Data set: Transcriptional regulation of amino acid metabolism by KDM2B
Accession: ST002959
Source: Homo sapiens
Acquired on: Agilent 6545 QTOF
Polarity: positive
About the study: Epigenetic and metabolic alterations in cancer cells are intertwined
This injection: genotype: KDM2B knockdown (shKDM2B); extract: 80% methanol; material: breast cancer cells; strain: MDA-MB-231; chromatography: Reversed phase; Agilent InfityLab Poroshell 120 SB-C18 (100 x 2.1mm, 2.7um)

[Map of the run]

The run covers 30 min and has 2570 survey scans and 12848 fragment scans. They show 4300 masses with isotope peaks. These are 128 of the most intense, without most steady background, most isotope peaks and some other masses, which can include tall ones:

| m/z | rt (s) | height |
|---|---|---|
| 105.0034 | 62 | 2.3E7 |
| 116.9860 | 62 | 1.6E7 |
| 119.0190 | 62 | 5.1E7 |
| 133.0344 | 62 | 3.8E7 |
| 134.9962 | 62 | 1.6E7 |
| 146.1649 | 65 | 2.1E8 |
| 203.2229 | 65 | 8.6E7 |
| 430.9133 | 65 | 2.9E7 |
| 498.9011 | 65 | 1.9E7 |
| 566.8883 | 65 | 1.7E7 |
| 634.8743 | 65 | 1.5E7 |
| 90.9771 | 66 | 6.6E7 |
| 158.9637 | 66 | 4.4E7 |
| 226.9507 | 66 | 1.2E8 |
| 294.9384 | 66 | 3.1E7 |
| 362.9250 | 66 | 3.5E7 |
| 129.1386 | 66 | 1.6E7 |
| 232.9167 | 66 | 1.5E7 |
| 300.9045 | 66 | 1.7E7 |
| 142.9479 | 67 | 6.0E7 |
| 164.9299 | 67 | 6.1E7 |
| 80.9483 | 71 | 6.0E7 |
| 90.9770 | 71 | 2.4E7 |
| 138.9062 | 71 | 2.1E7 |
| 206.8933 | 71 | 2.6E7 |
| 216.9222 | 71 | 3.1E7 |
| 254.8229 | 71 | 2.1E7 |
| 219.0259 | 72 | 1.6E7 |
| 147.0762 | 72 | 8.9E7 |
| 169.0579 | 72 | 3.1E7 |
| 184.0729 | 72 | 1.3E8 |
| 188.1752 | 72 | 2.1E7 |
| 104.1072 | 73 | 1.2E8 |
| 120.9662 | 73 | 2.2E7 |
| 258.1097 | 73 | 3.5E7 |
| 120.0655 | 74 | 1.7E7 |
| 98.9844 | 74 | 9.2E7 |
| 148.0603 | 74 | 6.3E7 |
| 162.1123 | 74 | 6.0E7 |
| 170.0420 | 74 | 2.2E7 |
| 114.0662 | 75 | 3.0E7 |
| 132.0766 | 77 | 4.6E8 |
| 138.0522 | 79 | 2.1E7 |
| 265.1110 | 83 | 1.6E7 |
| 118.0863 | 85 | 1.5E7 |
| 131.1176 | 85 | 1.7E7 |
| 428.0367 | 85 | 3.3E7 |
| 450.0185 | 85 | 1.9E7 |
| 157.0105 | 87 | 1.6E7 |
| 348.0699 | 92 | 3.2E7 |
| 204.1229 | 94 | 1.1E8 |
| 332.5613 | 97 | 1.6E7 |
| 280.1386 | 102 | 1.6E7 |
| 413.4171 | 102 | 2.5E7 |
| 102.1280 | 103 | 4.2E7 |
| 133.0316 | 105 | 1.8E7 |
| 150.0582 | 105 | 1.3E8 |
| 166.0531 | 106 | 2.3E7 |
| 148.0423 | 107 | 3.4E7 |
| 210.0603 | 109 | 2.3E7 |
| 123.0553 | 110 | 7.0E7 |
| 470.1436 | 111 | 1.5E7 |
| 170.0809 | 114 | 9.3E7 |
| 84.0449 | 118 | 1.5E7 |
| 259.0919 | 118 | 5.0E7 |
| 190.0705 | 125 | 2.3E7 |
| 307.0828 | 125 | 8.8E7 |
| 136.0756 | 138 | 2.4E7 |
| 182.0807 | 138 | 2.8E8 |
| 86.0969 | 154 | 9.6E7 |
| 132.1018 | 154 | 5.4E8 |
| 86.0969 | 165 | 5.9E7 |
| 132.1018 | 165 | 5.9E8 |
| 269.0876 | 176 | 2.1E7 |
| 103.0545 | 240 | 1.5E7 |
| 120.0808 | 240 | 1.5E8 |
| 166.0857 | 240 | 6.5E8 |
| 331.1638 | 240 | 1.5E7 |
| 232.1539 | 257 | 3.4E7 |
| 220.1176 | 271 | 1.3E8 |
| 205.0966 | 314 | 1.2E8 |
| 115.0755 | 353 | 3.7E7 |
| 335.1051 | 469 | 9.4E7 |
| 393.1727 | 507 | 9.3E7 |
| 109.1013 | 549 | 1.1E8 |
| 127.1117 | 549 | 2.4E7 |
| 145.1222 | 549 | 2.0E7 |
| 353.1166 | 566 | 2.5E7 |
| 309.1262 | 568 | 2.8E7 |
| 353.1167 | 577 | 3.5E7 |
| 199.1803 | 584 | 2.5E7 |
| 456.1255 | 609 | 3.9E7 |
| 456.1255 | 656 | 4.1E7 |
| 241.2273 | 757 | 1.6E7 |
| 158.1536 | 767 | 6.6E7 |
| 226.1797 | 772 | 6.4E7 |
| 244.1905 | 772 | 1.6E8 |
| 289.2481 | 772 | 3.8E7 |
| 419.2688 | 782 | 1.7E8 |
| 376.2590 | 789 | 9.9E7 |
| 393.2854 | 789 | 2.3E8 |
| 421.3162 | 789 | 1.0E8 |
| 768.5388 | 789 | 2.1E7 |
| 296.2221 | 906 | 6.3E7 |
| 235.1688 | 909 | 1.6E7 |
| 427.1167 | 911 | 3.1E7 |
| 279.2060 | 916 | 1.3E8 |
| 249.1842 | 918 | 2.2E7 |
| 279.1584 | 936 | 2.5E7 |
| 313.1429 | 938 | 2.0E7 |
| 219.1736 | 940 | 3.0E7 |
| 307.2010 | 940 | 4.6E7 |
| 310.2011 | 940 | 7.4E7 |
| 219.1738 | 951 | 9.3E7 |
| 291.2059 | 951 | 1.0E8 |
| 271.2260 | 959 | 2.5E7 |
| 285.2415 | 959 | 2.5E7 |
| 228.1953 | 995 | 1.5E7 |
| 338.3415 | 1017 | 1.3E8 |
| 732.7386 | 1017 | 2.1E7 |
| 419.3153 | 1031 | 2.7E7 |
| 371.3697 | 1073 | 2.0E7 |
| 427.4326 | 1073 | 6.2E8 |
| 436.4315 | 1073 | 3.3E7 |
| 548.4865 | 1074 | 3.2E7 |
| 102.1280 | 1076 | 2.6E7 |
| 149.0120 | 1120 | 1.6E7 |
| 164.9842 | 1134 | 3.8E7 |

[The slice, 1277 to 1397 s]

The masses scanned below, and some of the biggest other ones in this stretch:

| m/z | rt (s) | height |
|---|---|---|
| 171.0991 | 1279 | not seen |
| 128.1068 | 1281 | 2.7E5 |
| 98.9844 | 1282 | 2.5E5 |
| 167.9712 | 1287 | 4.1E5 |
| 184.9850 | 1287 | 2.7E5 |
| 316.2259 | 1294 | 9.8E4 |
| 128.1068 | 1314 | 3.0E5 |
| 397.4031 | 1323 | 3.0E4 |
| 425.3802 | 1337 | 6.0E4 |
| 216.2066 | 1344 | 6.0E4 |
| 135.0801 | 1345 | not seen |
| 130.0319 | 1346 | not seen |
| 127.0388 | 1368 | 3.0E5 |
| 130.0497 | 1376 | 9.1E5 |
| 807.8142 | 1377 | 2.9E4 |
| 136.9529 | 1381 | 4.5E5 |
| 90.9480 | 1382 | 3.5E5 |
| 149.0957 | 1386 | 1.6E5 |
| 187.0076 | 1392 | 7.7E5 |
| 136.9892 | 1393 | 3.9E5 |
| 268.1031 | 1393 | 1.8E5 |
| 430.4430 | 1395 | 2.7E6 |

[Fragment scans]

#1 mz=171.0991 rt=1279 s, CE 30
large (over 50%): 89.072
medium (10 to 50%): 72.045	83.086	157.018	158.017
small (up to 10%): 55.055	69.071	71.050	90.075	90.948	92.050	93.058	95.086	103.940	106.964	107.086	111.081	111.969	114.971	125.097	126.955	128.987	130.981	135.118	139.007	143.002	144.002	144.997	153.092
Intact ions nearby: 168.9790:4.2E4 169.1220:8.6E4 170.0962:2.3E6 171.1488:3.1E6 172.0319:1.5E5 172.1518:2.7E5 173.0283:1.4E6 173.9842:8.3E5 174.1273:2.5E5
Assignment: The ion is C12H12N+. What was isolated is the M+1 isotope of that ion.

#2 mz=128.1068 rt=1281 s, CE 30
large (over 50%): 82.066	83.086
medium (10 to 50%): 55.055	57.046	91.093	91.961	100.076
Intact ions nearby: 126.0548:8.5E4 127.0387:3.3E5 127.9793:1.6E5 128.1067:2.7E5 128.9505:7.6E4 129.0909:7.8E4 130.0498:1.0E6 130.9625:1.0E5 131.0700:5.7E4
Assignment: Mass differences fit C2H4 to 100.076, CH3NO to 83.086, C2H6O to 82.066. Assigned product ions: 100.076 C5H10NO+, 83.086 C6H11+, 82.066 C5H8N+, 55.055 C4H7+. Likely formula C7H13NO ([M+H]+, ion C7H14NO+). Confidence 0.86.
Possible structures for C7H13NO [M+H]+ (probability): 0.25 N-Cyclohexylformamide, O=CNC1CCCCC1 | 0.04 Cyclohexanecarboxamide, NC(=O)C1CCCCC1 | 0.71 not listed

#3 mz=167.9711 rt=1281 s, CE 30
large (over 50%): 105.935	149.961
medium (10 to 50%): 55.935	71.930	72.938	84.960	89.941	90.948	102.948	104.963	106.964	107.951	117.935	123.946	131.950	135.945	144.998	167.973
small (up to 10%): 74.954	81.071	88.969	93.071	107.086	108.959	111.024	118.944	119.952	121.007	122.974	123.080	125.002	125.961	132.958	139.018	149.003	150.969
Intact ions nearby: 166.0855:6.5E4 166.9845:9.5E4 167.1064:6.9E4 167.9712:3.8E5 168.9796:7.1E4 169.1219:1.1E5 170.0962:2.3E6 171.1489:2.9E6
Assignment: Likely inorganic or metal-containing ion. Confidence 0.80.

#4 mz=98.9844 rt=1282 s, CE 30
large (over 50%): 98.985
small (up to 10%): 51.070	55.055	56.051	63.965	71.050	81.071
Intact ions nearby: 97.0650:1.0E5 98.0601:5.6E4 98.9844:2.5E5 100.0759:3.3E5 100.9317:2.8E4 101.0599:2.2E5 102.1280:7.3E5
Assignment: Best ion formula, uncertain: C2H4KO2+. May be an in-source fragment.

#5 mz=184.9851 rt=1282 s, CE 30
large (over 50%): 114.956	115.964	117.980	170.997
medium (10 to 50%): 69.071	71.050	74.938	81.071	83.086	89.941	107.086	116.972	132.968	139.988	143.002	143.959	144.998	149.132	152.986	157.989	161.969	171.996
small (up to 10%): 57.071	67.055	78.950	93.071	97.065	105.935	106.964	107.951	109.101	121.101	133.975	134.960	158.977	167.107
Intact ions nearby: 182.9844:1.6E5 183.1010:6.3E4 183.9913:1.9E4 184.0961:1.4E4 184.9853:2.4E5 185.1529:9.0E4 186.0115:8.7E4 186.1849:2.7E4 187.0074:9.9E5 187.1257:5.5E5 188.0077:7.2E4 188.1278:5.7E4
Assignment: Likely inorganic or metal-containing ion. Confidence 0.80.

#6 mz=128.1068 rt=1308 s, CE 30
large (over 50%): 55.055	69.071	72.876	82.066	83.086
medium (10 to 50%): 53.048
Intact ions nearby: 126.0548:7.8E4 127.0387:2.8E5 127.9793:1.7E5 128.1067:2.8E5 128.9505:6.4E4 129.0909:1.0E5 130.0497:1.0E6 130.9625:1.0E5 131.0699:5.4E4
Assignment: Assigned product ions: 83.086 C6H11+, 82.066 C5H8N+, 69.071 C5H9+, 55.055 C4H7+. The ion is C7H14NO+. Confidence 1.00.
Possible structures for C7H13NO [M+H]+ (probability): 0.20 N-Cyclohexylformamide, O=CNC1CCCCC1 | 0.80 not listed

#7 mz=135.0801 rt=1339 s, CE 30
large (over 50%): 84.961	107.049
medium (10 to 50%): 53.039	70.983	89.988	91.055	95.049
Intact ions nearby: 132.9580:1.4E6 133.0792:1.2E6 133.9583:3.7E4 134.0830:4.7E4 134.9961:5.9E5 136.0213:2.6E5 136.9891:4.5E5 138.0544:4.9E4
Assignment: Fragments: 107.049 C7H7O+, 95.049 C6H7O+. The ion is C9H11O+. Confidence 1.00.

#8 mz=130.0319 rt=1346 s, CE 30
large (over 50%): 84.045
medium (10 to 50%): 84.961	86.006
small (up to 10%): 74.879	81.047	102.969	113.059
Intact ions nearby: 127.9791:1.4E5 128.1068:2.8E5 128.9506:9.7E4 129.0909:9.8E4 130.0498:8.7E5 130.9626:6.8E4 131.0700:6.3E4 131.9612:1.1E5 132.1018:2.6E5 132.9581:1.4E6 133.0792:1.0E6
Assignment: Peaks explained: 86.006 C3H4NS+, 84.045 C4H6NO+. The ion is C5H8NOS+. Confidence 1.00.

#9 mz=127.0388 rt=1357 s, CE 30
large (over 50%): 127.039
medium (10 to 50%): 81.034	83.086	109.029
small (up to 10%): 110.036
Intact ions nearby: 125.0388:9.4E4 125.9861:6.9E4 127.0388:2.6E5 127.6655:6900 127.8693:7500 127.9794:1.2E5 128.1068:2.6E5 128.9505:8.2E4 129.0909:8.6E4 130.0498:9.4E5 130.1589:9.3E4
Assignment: Fragments: 109.029 C6H5O2+, 81.034 C5H5O+. The ion is C6H7O3+. Confidence 1.00.

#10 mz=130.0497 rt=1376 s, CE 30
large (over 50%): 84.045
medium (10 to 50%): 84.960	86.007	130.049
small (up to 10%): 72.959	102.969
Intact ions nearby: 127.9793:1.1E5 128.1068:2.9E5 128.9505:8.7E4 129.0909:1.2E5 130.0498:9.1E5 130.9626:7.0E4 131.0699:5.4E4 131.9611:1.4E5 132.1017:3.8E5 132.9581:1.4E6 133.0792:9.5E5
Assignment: The ion is C5H8NO3+. Confidence 0.99. Class: Carboxylic acids and derivatives.

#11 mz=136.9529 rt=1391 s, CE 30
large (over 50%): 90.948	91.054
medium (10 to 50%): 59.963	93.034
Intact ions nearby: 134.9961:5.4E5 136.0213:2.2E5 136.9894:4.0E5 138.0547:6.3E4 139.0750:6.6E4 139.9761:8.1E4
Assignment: Likely iron adduct ion: FeCH5O4+. A better scan would help confirm this. Confidence 0.95.

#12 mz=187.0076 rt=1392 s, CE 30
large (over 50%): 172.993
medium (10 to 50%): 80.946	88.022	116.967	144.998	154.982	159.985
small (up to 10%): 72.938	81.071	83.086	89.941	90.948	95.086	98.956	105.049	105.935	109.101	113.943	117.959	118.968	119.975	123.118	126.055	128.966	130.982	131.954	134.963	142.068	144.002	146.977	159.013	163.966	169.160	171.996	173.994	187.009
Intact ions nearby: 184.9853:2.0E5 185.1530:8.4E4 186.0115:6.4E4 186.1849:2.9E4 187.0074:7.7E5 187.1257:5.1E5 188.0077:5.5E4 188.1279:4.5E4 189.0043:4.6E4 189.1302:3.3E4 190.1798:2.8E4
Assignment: Mass differences fit CH4O to 154.982, C2H2O to 144.998.

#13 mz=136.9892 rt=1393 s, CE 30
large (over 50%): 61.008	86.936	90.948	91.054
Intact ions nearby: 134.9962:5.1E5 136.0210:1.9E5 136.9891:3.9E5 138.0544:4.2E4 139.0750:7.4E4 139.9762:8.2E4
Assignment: Likely inorganic or metal-containing ion. A better scan would help confirm this. Confidence 0.78.

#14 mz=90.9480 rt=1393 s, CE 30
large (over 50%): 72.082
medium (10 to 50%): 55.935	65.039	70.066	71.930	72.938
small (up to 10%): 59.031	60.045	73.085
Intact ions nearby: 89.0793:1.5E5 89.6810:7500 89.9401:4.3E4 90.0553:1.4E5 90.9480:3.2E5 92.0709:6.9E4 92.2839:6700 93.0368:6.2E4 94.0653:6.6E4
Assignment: Mass differences fit H2O to 72.938.

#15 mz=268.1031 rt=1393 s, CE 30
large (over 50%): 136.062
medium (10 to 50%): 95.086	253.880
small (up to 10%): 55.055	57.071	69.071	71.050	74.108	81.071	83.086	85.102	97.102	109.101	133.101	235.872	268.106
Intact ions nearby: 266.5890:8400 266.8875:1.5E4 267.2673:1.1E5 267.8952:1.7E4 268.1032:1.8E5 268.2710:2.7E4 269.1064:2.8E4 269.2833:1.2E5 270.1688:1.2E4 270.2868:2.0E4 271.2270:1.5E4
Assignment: Mass differences fit C5H8O4 to 136.062. Assigned product ions: 136.062 C5H6N5+, 95.086 C7H11+. Tentatively Adenosine, Nc1ncnc2c1ncn2C1OC(CO)C(O)C1O (C10H13N5O4, [M+H]+). Confidence 0.54. Class: Purine nucleosides.
Possible structures for C10H13N5O4 [M+H]+ (probability): 0.54 Adenosine, Nc1ncnc2c1ncn2C1OC(CO)C(O)C1O | 0.46 not listed

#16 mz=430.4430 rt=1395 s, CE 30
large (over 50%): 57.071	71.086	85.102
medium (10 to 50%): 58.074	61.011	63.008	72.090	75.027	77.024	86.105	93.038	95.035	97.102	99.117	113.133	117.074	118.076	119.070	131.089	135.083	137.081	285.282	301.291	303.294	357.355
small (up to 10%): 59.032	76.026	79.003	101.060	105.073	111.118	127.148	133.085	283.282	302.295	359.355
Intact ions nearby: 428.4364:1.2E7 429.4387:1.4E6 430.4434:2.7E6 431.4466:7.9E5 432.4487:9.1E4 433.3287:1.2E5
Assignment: Fragments with one fitting formula: 119.070 C5H11O3+, 99.117 C7H15+, 85.102 C6H13+, 77.024 C2H5O3+, 71.086 C5H11+.

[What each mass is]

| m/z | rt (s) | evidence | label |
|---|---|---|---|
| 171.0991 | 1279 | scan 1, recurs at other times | perhaps an isotope peak of C12H12N+ (not in the survey scan, so doubtful) (perhaps background, or a peak's tail) |
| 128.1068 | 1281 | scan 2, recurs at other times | probably C7H13NO [M+H]+ (perhaps background, or a peak's tail) |
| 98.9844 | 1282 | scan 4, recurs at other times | tentatively C2H4KO2+ (perhaps background, or a peak's tail) |
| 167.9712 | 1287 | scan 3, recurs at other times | probably an inorganic or metal-containing ion (perhaps background, or a peak's tail) |
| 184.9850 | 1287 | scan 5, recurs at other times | probably an inorganic or metal-containing ion (perhaps background, or a peak's tail) |
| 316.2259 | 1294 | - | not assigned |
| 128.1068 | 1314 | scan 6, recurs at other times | C7H14NO+ (perhaps background, or a peak's tail) |
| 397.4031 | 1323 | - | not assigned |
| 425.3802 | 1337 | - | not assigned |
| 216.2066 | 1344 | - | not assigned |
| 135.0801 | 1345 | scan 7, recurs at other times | C9H11O+ (not in the survey scan, so doubtful) (perhaps background, or a peak's tail) |
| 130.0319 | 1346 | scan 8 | C5H8NOS+ (not in the survey scan, so doubtful) |
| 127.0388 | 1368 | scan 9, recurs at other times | C6H7O3+ (perhaps background, or a peak's tail) |
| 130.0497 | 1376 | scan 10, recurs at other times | C5H8NO3+ (perhaps background, or a peak's tail) |
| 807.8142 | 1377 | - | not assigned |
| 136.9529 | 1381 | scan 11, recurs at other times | probably an iron adduct ion (perhaps background, or a peak's tail) |
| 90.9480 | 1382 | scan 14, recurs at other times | not assigned (perhaps background, or a peak's tail) |
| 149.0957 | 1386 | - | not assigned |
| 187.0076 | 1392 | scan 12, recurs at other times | not assigned (perhaps background, or a peak's tail) |
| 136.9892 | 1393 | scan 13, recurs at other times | probably an inorganic or metal-containing ion (perhaps background, or a peak's tail) |
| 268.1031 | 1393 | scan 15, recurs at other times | tentatively Adenosine, C10H13N5O4 [M+H]+ (perhaps background, or a peak's tail) |
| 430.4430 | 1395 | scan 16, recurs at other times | not assigned (perhaps background, or a peak's tail) |